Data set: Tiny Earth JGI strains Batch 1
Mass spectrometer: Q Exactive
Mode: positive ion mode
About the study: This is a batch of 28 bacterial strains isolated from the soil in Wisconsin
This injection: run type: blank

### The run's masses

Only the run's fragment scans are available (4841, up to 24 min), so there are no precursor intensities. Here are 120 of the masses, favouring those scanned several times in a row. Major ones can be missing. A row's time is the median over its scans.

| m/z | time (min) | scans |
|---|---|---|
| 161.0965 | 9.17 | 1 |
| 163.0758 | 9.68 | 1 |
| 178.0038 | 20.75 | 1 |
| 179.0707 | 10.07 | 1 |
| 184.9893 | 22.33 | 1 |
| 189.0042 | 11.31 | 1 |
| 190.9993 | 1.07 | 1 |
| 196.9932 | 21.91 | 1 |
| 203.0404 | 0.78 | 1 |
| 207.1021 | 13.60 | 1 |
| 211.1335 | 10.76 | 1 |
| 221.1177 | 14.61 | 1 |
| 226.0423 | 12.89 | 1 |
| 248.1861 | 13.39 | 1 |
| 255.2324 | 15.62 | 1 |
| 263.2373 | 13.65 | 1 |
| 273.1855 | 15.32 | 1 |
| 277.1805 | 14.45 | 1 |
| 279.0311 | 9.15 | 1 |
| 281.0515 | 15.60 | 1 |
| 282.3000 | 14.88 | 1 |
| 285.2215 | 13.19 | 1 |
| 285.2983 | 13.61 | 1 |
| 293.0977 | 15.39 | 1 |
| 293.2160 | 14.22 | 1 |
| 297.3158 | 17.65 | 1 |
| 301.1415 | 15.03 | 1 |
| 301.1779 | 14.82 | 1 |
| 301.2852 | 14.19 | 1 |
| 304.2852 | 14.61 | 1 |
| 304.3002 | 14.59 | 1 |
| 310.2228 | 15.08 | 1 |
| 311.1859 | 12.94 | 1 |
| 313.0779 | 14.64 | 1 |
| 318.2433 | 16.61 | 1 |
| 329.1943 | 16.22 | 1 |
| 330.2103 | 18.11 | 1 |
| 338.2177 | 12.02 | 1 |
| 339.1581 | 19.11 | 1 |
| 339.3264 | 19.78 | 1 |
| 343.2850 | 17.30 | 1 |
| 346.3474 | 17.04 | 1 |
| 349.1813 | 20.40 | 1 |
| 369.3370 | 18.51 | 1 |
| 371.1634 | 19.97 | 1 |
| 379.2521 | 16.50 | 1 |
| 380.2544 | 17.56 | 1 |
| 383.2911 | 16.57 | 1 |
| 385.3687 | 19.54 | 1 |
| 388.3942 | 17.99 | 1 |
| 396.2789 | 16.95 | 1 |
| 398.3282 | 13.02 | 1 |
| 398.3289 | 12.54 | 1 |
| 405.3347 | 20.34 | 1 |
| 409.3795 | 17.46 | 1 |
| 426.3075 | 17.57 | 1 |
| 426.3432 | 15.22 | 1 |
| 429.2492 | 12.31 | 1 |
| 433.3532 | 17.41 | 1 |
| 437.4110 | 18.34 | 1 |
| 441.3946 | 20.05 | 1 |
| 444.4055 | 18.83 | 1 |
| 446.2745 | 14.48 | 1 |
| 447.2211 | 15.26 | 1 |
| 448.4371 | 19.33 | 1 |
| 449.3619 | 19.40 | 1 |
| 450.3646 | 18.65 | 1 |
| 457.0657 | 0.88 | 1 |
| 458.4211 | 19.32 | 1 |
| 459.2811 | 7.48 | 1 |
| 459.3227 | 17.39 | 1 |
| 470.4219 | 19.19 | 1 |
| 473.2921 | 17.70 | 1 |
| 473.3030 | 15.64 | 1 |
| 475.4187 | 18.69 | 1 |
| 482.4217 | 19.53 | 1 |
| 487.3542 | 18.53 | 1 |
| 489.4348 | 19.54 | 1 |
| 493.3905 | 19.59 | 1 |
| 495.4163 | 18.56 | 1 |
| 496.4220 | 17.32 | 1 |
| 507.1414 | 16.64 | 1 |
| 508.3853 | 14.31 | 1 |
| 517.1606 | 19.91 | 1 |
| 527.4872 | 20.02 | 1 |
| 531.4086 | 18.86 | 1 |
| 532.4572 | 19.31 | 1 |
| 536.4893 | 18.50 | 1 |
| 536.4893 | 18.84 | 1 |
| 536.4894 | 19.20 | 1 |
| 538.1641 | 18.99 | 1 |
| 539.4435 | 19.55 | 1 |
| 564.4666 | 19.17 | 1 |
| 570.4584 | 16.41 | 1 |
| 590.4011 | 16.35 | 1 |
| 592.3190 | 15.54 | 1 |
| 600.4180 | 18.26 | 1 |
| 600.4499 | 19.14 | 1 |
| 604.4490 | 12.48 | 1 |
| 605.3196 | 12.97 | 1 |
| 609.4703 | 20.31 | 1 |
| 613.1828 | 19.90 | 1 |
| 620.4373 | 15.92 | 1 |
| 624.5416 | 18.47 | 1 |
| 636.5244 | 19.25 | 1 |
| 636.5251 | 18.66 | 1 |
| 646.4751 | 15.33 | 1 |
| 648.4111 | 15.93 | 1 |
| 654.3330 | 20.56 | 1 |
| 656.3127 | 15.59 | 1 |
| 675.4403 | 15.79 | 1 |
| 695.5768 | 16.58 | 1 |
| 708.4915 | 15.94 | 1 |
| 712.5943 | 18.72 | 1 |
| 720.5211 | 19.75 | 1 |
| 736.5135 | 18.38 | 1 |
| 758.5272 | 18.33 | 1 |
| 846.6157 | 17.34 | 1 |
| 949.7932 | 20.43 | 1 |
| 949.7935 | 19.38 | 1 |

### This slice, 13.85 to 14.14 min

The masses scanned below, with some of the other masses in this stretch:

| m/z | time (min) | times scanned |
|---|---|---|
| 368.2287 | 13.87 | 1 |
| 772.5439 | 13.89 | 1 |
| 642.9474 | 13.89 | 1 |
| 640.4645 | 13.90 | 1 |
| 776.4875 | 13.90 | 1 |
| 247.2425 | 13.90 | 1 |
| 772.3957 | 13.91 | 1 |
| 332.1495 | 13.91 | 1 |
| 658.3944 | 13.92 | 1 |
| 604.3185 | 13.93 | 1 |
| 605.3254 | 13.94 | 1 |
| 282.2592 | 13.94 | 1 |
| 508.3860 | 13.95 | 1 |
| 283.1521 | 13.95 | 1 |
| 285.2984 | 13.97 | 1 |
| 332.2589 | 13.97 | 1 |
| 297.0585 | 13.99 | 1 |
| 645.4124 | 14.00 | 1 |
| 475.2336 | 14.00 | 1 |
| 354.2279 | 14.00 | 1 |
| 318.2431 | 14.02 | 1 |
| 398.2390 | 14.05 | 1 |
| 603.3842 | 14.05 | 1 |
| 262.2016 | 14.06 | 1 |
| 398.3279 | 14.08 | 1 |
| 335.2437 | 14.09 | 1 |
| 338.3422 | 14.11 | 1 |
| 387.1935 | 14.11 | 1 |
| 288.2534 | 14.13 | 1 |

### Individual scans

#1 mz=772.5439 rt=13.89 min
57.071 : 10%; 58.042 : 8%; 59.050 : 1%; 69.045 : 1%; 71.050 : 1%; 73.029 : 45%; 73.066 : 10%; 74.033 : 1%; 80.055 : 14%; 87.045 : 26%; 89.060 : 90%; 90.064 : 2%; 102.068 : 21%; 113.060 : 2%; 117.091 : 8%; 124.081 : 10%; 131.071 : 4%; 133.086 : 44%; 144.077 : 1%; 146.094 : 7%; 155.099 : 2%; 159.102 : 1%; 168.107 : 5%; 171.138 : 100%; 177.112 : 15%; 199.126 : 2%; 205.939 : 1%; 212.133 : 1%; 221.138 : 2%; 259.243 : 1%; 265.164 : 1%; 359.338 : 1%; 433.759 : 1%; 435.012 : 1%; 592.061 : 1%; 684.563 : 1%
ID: Best ion formula, uncertain: C38H78NO14+. Estimated probability 0.58.
Peak formulas, by exact mass:
177.112: C8H17O4+
171.138: C10H19O2+
133.086: C6H13O3+
131.071: C6H11O3+
117.091: C6H13O2+
89.060: C4H9O2+
87.045: C4H7O2+
73.066: C4H9O+
73.029: C3H5O2+
57.071: C4H9+

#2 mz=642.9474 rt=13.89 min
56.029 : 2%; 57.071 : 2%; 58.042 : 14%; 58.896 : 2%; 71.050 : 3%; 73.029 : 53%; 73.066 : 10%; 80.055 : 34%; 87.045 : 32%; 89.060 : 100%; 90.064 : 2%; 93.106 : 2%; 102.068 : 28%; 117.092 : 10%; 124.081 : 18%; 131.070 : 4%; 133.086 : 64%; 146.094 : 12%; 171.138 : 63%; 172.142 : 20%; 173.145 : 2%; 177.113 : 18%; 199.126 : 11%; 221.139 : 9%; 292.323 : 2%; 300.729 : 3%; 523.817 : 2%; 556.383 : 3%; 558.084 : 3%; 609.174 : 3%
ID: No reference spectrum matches. No formula scored well. Fragments with one fitting formula: 133.086 C6H13O3+, 117.092 C6H13O2+, 89.060 C4H9O2+, 87.045 C4H7O2+, 73.066 C4H9O+, 73.029 C3H5O2+. Often a marker: 133.086 (polyethylene glycol unit), 89.060 (polyethylene glycol unit); isomers are possible.

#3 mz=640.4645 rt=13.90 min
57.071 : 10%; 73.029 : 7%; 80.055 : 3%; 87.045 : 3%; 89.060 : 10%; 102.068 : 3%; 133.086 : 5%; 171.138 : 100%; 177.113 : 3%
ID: Best ion formula, uncertain: C32H66NO11+. Estimated probability 0.71.
Chance of each structure for C32H62O11 [M+NH4]+:
31% CCCCC(CC)C(=O)OCCOCCOCCOCCOCCOCCOCCOCCOC(=O)C(CC)CCCC
5% CCCCCCCC(=O)OCCOCCOCCOCCOCCOCCOCCOCCOC(=O)CCCCCCC
4% CCCCCCCC(=O)OCCOCCOCCOCCOCCOCCOCCOCCOC(=O)C(CC)CCCC
60% something else
Peak formulas, by exact mass:
171.138: C10H19O2+
133.086: C6H13O3+
89.060: C4H9O2+
73.029: C3H5O2+
57.071: C4H9+

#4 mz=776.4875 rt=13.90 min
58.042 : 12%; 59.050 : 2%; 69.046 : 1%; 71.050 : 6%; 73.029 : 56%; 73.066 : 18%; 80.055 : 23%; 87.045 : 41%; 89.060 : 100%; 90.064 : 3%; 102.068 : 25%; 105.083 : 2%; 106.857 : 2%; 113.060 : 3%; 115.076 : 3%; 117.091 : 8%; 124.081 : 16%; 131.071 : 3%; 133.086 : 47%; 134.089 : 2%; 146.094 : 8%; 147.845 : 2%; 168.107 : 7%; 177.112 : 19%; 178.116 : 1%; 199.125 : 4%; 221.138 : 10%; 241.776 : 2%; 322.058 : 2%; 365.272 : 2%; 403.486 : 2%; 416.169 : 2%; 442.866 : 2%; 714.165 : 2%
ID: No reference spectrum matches. No formula scored well. Fragments with one fitting formula: 133.086 C6H13O3+, 117.091 C6H13O2+, 89.060 C4H9O2+, 87.045 C4H7O2+, 73.066 C4H9O+, 73.029 C3H5O2+, 71.050 C4H7O+. Often a marker: 133.086 (polyethylene glycol unit), 89.060 (polyethylene glycol unit); isomers are possible.

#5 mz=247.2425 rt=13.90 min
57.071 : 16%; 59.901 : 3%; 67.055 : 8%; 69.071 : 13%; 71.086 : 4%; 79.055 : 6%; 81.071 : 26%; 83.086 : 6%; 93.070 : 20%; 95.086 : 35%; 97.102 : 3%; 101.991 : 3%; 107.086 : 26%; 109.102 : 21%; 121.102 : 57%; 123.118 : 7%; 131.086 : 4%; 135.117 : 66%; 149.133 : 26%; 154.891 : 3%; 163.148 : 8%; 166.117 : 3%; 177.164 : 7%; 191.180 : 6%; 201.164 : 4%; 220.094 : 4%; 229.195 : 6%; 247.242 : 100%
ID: The ion is C18H31+. Estimated probability 1.00.
Peak formulas, by exact mass:
247.242: C18H31+ (precursor)
191.180: C14H23+
177.164: C13H21+
163.148: C12H19+
149.133: C11H17+
135.117: C10H15+
123.118: C9H15+
121.102: C9H13+
109.102: C8H13+
107.086: C8H11+
97.102: C7H13+
95.086: C7H11+
93.070: C7H9+
83.086: C6H11+
81.071: C6H9+
79.055: C6H7+
71.086: C5H11+
69.071: C5H9+
67.055: C5H7+
57.071: C4H9+

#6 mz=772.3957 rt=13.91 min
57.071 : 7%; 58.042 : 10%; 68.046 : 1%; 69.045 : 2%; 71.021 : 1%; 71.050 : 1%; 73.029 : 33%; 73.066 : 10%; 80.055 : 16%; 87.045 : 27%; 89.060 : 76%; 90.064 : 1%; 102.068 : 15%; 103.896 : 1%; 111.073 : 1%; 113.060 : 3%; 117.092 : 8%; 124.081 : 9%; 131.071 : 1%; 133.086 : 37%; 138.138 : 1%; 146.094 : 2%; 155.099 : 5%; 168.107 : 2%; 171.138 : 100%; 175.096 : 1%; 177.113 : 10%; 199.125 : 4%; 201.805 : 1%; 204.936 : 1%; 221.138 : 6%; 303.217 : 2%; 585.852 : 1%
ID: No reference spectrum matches. No formula scored well. Fragments with one fitting formula: 133.086 C6H13O3+, 117.092 C6H13O2+, 89.060 C4H9O2+, 87.045 C4H7O2+, 73.066 C4H9O+, 73.029 C3H5O2+, 57.071 C4H9+. Often a marker: 133.086 (polyethylene glycol unit), 89.060 (polyethylene glycol unit); isomers are possible.

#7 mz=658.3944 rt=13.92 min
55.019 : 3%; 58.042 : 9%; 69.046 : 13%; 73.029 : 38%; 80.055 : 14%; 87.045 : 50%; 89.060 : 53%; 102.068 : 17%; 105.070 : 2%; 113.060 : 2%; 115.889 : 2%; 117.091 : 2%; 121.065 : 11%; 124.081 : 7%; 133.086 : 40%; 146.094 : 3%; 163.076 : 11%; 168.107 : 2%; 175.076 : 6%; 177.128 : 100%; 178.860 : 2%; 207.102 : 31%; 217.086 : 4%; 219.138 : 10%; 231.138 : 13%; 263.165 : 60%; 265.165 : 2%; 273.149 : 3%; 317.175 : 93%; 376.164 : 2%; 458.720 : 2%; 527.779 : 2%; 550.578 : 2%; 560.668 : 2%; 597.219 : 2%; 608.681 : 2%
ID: Best ion formula, uncertain: C37H56NO9+. Estimated probability 0.66.
Peak formulas, by exact mass:
317.175: C19H25O4+
263.165: C16H23O3+
219.138: C14H19O2+
217.086: C13H13O3+
207.102: C12H15O3+
177.128: C12H17O+
175.076: C11H11O2+
163.076: C10H11O2+
121.065: C8H9O+
87.045: C4H7O2+
73.029: C3H5O2+

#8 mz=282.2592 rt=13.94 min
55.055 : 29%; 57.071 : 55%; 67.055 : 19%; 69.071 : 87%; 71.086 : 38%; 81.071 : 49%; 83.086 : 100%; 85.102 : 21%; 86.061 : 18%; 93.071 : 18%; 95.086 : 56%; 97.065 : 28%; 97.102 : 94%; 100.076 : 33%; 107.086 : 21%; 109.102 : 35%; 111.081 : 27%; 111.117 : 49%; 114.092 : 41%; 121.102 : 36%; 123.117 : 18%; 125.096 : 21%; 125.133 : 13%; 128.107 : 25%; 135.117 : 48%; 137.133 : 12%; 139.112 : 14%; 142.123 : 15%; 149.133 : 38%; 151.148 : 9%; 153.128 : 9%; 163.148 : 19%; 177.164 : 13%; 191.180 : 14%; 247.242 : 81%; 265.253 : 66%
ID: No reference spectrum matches. No formula scored well. Fragments with one fitting formula: 81.071 C6H9+, 71.086 C5H11+, 69.071 C5H9+, 67.055 C5H7+, 57.071 C4H9+, 55.055 C4H7+.

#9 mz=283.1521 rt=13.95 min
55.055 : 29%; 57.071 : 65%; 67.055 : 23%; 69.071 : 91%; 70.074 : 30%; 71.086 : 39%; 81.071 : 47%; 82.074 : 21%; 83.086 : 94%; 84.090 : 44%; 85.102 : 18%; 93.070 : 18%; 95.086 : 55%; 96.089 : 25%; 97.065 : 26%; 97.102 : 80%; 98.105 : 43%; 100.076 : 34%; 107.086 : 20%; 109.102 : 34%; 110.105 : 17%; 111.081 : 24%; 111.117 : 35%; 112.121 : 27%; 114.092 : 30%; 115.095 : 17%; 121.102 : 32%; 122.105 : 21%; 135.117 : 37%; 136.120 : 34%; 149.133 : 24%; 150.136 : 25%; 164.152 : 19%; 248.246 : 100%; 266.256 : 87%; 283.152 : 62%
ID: Best ion formula, uncertain: C13H24NaO5+. Another ion of the same compound would help confirm this. Estimated probability 0.77.
Peak formulas, by exact mass:
283.152: C13H24NaO5+ (precursor)
149.133: C11H17+
135.117: C10H15+
121.102: C9H13+
111.117: C8H15+
111.081: C7H11O+
109.102: C8H13+
107.086: C8H11+
97.102: C7H13+
97.065: C6H9O+
95.086: C7H11+
93.070: C7H9+
85.102: C6H13+
83.086: C6H11+
81.071: C6H9+
71.086: C5H11+
69.071: C5H9+
67.055: C5H7+
57.071: C4H9+
55.055: C4H7+

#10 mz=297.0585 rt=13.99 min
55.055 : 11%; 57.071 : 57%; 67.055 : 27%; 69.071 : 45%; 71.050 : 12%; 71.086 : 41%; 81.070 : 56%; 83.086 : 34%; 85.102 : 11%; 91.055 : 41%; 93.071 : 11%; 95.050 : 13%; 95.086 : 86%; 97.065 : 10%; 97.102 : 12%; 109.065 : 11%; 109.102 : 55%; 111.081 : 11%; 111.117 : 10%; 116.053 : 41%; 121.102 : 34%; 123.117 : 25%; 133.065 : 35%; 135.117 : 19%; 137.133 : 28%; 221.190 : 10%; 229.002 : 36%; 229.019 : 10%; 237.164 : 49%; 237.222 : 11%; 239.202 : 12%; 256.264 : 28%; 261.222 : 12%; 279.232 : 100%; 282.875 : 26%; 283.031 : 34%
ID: Best ion formula, uncertain: C9H17N2O5S2+. The call may need more than this one scan. Estimated probability 0.61.
Peak formulas, by exact mass:
133.065: C9H9O+
123.117: C9H15+
121.102: C9H13+
116.053: C5H10NS+
111.117: C8H15+
111.081: C7H11O+
109.102: C8H13+
109.065: C7H9O+
97.102: C7H13+
97.065: C6H9O+
95.086: C7H11+
95.050: C6H7O+
93.071: C7H9+
91.055: C7H7+
85.102: C6H13+
83.086: C6H11+
81.070: C6H9+
71.086: C5H11+
71.050: C4H7O+
69.071: C5H9+
67.055: C5H7+
57.071: C4H9+
55.055: C4H7+

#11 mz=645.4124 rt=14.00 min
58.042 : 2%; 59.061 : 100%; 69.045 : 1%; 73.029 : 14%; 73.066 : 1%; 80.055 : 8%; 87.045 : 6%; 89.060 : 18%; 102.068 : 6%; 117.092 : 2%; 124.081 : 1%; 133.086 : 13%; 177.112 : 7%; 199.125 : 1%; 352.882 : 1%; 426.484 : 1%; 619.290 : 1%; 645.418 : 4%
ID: The ion is C36H57N2O8+. Another ion of the same compound would help confirm this. Estimated probability 0.94.
Peak formulas, by exact mass:
645.418: C36H57N2O8+ (precursor)
87.045: C4H7O2+
73.029: C3H5O2+
59.061: C2H7N2+

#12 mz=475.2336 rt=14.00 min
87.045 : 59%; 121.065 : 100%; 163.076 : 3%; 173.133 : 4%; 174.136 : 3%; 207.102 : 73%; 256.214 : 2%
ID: Best ion formula, uncertain: C26H35O8+. Estimated probability 0.65.
Chance of each structure for C26H34O8 [M+H]+:
22% Cc1cc(CCC(=O)OCCOCCOCCOC(=O)CCc2ccc(O)c(C)c2)ccc1O
5% COc1ccc(CCC(=O)OCCOCCOCCOC(=O)CCc2ccc(OC)cc2)cc1 (in silico)
73% something else
Peak formulas, by exact mass:
207.102: C12H15O3+
173.133: C13H17+
121.065: C8H9O+
87.045: C4H7O2+

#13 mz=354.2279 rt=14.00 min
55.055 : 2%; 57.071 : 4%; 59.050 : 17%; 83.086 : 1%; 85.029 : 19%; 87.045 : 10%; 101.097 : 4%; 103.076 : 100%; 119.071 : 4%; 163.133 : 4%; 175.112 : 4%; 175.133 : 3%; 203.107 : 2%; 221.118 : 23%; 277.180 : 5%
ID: Best ion formula, uncertain: C19H32NO5+. Estimated probability 0.80.
Peak formulas, by exact mass:
221.118: C13H17O3+
163.133: C8H19O3+
103.076: C5H11O2+
87.045: C4H7O2+
85.029: C4H5O2+
59.050: C3H7O+
57.071: C4H9+

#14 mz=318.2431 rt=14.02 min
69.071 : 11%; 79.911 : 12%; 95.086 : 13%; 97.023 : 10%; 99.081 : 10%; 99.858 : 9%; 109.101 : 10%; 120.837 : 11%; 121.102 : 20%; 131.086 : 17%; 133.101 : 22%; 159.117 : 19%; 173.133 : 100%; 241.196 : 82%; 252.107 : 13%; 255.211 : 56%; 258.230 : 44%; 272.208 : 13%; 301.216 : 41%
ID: Tentatively dehydroabietic acid, CC(C)c1ccc2c(c1)CCC1C(C)(C(=O)O)CCCC21C or a related isomer (C20H28O2, [M+NH4]+). Estimated probability 0.65. Class: Prenol lipids.
Chance of each structure for C20H28O2 [M+NH4]+:
31% dehydroabietic acid, CC(C)c1ccc2c(c1)CCC1C(C)(C(=O)O)CCCC21C
69% something else
Peak formulas, by exact mass:
255.211: C19H27+
241.196: C18H25+
173.133: C13H17+
159.117: C12H15+
133.101: C10H13+
131.086: C10H11+
121.102: C9H13+
109.101: C8H13+
99.081: C6H11O+
95.086: C7H11+
69.071: C5H9+

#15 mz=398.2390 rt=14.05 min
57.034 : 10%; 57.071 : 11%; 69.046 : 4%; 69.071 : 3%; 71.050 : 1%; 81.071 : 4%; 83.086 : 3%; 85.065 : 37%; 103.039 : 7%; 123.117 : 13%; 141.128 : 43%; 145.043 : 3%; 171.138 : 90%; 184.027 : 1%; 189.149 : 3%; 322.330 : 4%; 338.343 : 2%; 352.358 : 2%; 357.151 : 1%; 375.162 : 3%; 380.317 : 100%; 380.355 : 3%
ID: Best ion formula, uncertain: C17H36NO9+. Estimated probability 0.60.
Peak formulas, by exact mass:
171.138: C10H19O2+
141.128: C9H17O+
123.117: C9H15+
103.039: C4H7O3+
85.065: C5H9O+
81.071: C6H9+
57.071: C4H9+
57.034: C3H5O+

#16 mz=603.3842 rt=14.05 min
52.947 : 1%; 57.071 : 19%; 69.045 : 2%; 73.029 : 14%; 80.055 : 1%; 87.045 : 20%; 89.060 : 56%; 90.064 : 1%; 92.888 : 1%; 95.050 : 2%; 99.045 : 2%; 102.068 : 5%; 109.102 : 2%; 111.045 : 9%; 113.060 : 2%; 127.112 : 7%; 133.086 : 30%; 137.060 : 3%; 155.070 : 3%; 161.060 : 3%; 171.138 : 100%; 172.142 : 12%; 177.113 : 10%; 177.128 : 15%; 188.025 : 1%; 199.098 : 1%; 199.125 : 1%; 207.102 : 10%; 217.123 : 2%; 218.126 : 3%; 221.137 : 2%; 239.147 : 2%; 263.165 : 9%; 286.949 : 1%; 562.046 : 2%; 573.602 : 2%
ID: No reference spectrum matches. No formula scored well. Fragments with one fitting formula: 133.086 C6H13O3+, 127.112 C8H15O+, 111.045 C6H7O2+, 89.060 C4H9O2+, 87.045 C4H7O2+, 73.029 C3H5O2+, 57.071 C4H9+. Often a marker: 133.086 (polyethylene glycol unit), 89.060 (polyethylene glycol unit); isomers are possible.

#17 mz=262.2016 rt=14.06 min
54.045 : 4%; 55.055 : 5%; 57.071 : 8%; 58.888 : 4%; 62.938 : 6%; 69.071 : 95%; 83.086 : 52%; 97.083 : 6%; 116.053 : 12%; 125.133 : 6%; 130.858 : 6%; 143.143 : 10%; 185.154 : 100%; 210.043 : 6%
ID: The ion is C13H28NO4+. Estimated probability 0.99.
Chance of each structure for C13H24O4 [M+NH4]+:
27% 1,4-Nonanediol diacetate, CCCCCC(CCCOC(C)=O)OC(C)=O
13% 1-acetyloxynonyl acetate, CCCCCCCCC(OC(C)=O)OC(C)=O
6% (3-acetyloxy-2-methyloctyl) acetate, CCCCCC(OC(C)=O)C(C)COC(C)=O
3% 3-acetyloxynonyl acetate, CCCCCCC(CCOC(C)=O)OC(C)=O
51% something else
Peak formulas, by exact mass:
185.154: C11H21O2+
143.143: C9H19O+
125.133: C9H17+
83.086: C6H11+
69.071: C5H9+
57.071: C4H9+
55.055: C4H7+

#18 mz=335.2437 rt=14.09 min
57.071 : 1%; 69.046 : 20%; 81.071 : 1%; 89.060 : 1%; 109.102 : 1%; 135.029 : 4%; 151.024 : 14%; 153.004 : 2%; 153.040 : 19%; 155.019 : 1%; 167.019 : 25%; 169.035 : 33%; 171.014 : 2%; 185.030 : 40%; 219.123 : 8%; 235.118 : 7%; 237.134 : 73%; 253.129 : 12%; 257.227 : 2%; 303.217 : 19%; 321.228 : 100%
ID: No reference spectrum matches. No formula scored well. Mass differences fit CH4O to 303.217. Fragments with one fitting formula: 69.046 C3H5N2+.

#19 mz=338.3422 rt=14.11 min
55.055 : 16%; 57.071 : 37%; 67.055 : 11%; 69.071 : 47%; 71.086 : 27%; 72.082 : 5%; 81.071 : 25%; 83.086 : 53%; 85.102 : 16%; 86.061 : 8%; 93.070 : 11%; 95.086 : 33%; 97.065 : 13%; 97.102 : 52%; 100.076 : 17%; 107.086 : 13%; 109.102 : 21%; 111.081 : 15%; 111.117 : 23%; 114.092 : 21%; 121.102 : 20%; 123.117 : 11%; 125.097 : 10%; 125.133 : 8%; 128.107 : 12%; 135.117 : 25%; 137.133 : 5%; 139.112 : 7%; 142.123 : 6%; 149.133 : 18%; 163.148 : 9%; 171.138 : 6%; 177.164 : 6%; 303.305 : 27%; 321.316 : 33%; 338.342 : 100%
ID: C22H44NO+; most likely C22H43NO as [M+H]+. No structure assigned. Estimated probability 0.95. Class: Fatty Acyls.
Peak formulas, by exact mass:
338.342: C22H44NO+ (precursor)
321.316: C22H41O+
303.305: C22H39+
177.164: C13H21+
163.148: C12H19+
149.133: C11H17+
142.123: C8H16NO+
139.112: C9H15O+
137.133: C10H17+
135.117: C10H15+
128.107: C7H14NO+
125.133: C9H17+
125.097: C8H13O+
123.117: C9H15+
121.102: C9H13+
114.092: C6H12NO+
111.117: C8H15+
111.081: C7H11O+
109.102: C8H13+
107.086: C8H11+
100.076: C5H10NO+
97.102: C7H13+
97.065: C6H9O+
95.086: C7H11+
93.070: C7H9+
86.061: C4H8NO+
85.102: C6H13+
83.086: C6H11+
81.071: C6H9+
72.082: C4H10N+
71.086: C5H11+
69.071: C5H9+
67.055: C5H7+
57.071: C4H9+
55.055: C4H7+

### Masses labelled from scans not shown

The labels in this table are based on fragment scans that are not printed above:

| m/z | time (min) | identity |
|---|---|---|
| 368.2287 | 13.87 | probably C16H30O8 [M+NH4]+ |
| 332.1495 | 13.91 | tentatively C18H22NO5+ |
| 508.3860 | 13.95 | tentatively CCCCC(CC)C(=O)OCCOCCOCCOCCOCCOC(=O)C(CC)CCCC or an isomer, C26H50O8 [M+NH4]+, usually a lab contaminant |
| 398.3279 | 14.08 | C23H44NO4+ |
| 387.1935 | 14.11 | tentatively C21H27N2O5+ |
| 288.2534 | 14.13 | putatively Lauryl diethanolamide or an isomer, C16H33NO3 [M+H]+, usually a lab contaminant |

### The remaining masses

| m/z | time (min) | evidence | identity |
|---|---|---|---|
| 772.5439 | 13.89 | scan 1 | tentatively C38H78NO14+ |
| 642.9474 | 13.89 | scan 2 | no label |
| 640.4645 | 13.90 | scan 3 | tentatively C32H66NO11+ |
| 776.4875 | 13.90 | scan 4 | no label |
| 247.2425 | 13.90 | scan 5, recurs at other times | C18H31+ (perhaps background, or a peak's tail) |
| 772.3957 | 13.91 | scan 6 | no label |
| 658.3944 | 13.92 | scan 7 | tentatively C37H56NO9+ |
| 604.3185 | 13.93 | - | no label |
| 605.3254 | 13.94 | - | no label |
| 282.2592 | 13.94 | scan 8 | no label |
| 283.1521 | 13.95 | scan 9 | tentatively C13H24NaO5+ |
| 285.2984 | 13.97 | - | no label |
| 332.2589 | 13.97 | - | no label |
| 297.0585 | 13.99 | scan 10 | tentatively C9H17N2O5S2+ |
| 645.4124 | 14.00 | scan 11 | probably C36H57N2O8+ |
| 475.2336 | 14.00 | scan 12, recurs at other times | tentatively C26H35O8+ (perhaps background, or a peak's tail) |
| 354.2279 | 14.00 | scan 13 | tentatively C19H32NO5+ |
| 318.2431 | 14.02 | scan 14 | tentatively dehydroabietic acid or an isomer, C20H28O2 [M+NH4]+ |
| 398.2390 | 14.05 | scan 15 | tentatively C17H36NO9+ |
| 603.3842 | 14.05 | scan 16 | no label |
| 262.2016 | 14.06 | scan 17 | C13H28NO4+ |
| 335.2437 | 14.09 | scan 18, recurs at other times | no label (perhaps background, or a peak's tail) |
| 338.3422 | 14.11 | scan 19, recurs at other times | probably C22H43NO [M+H]+ (perhaps background, or a peak's tail) |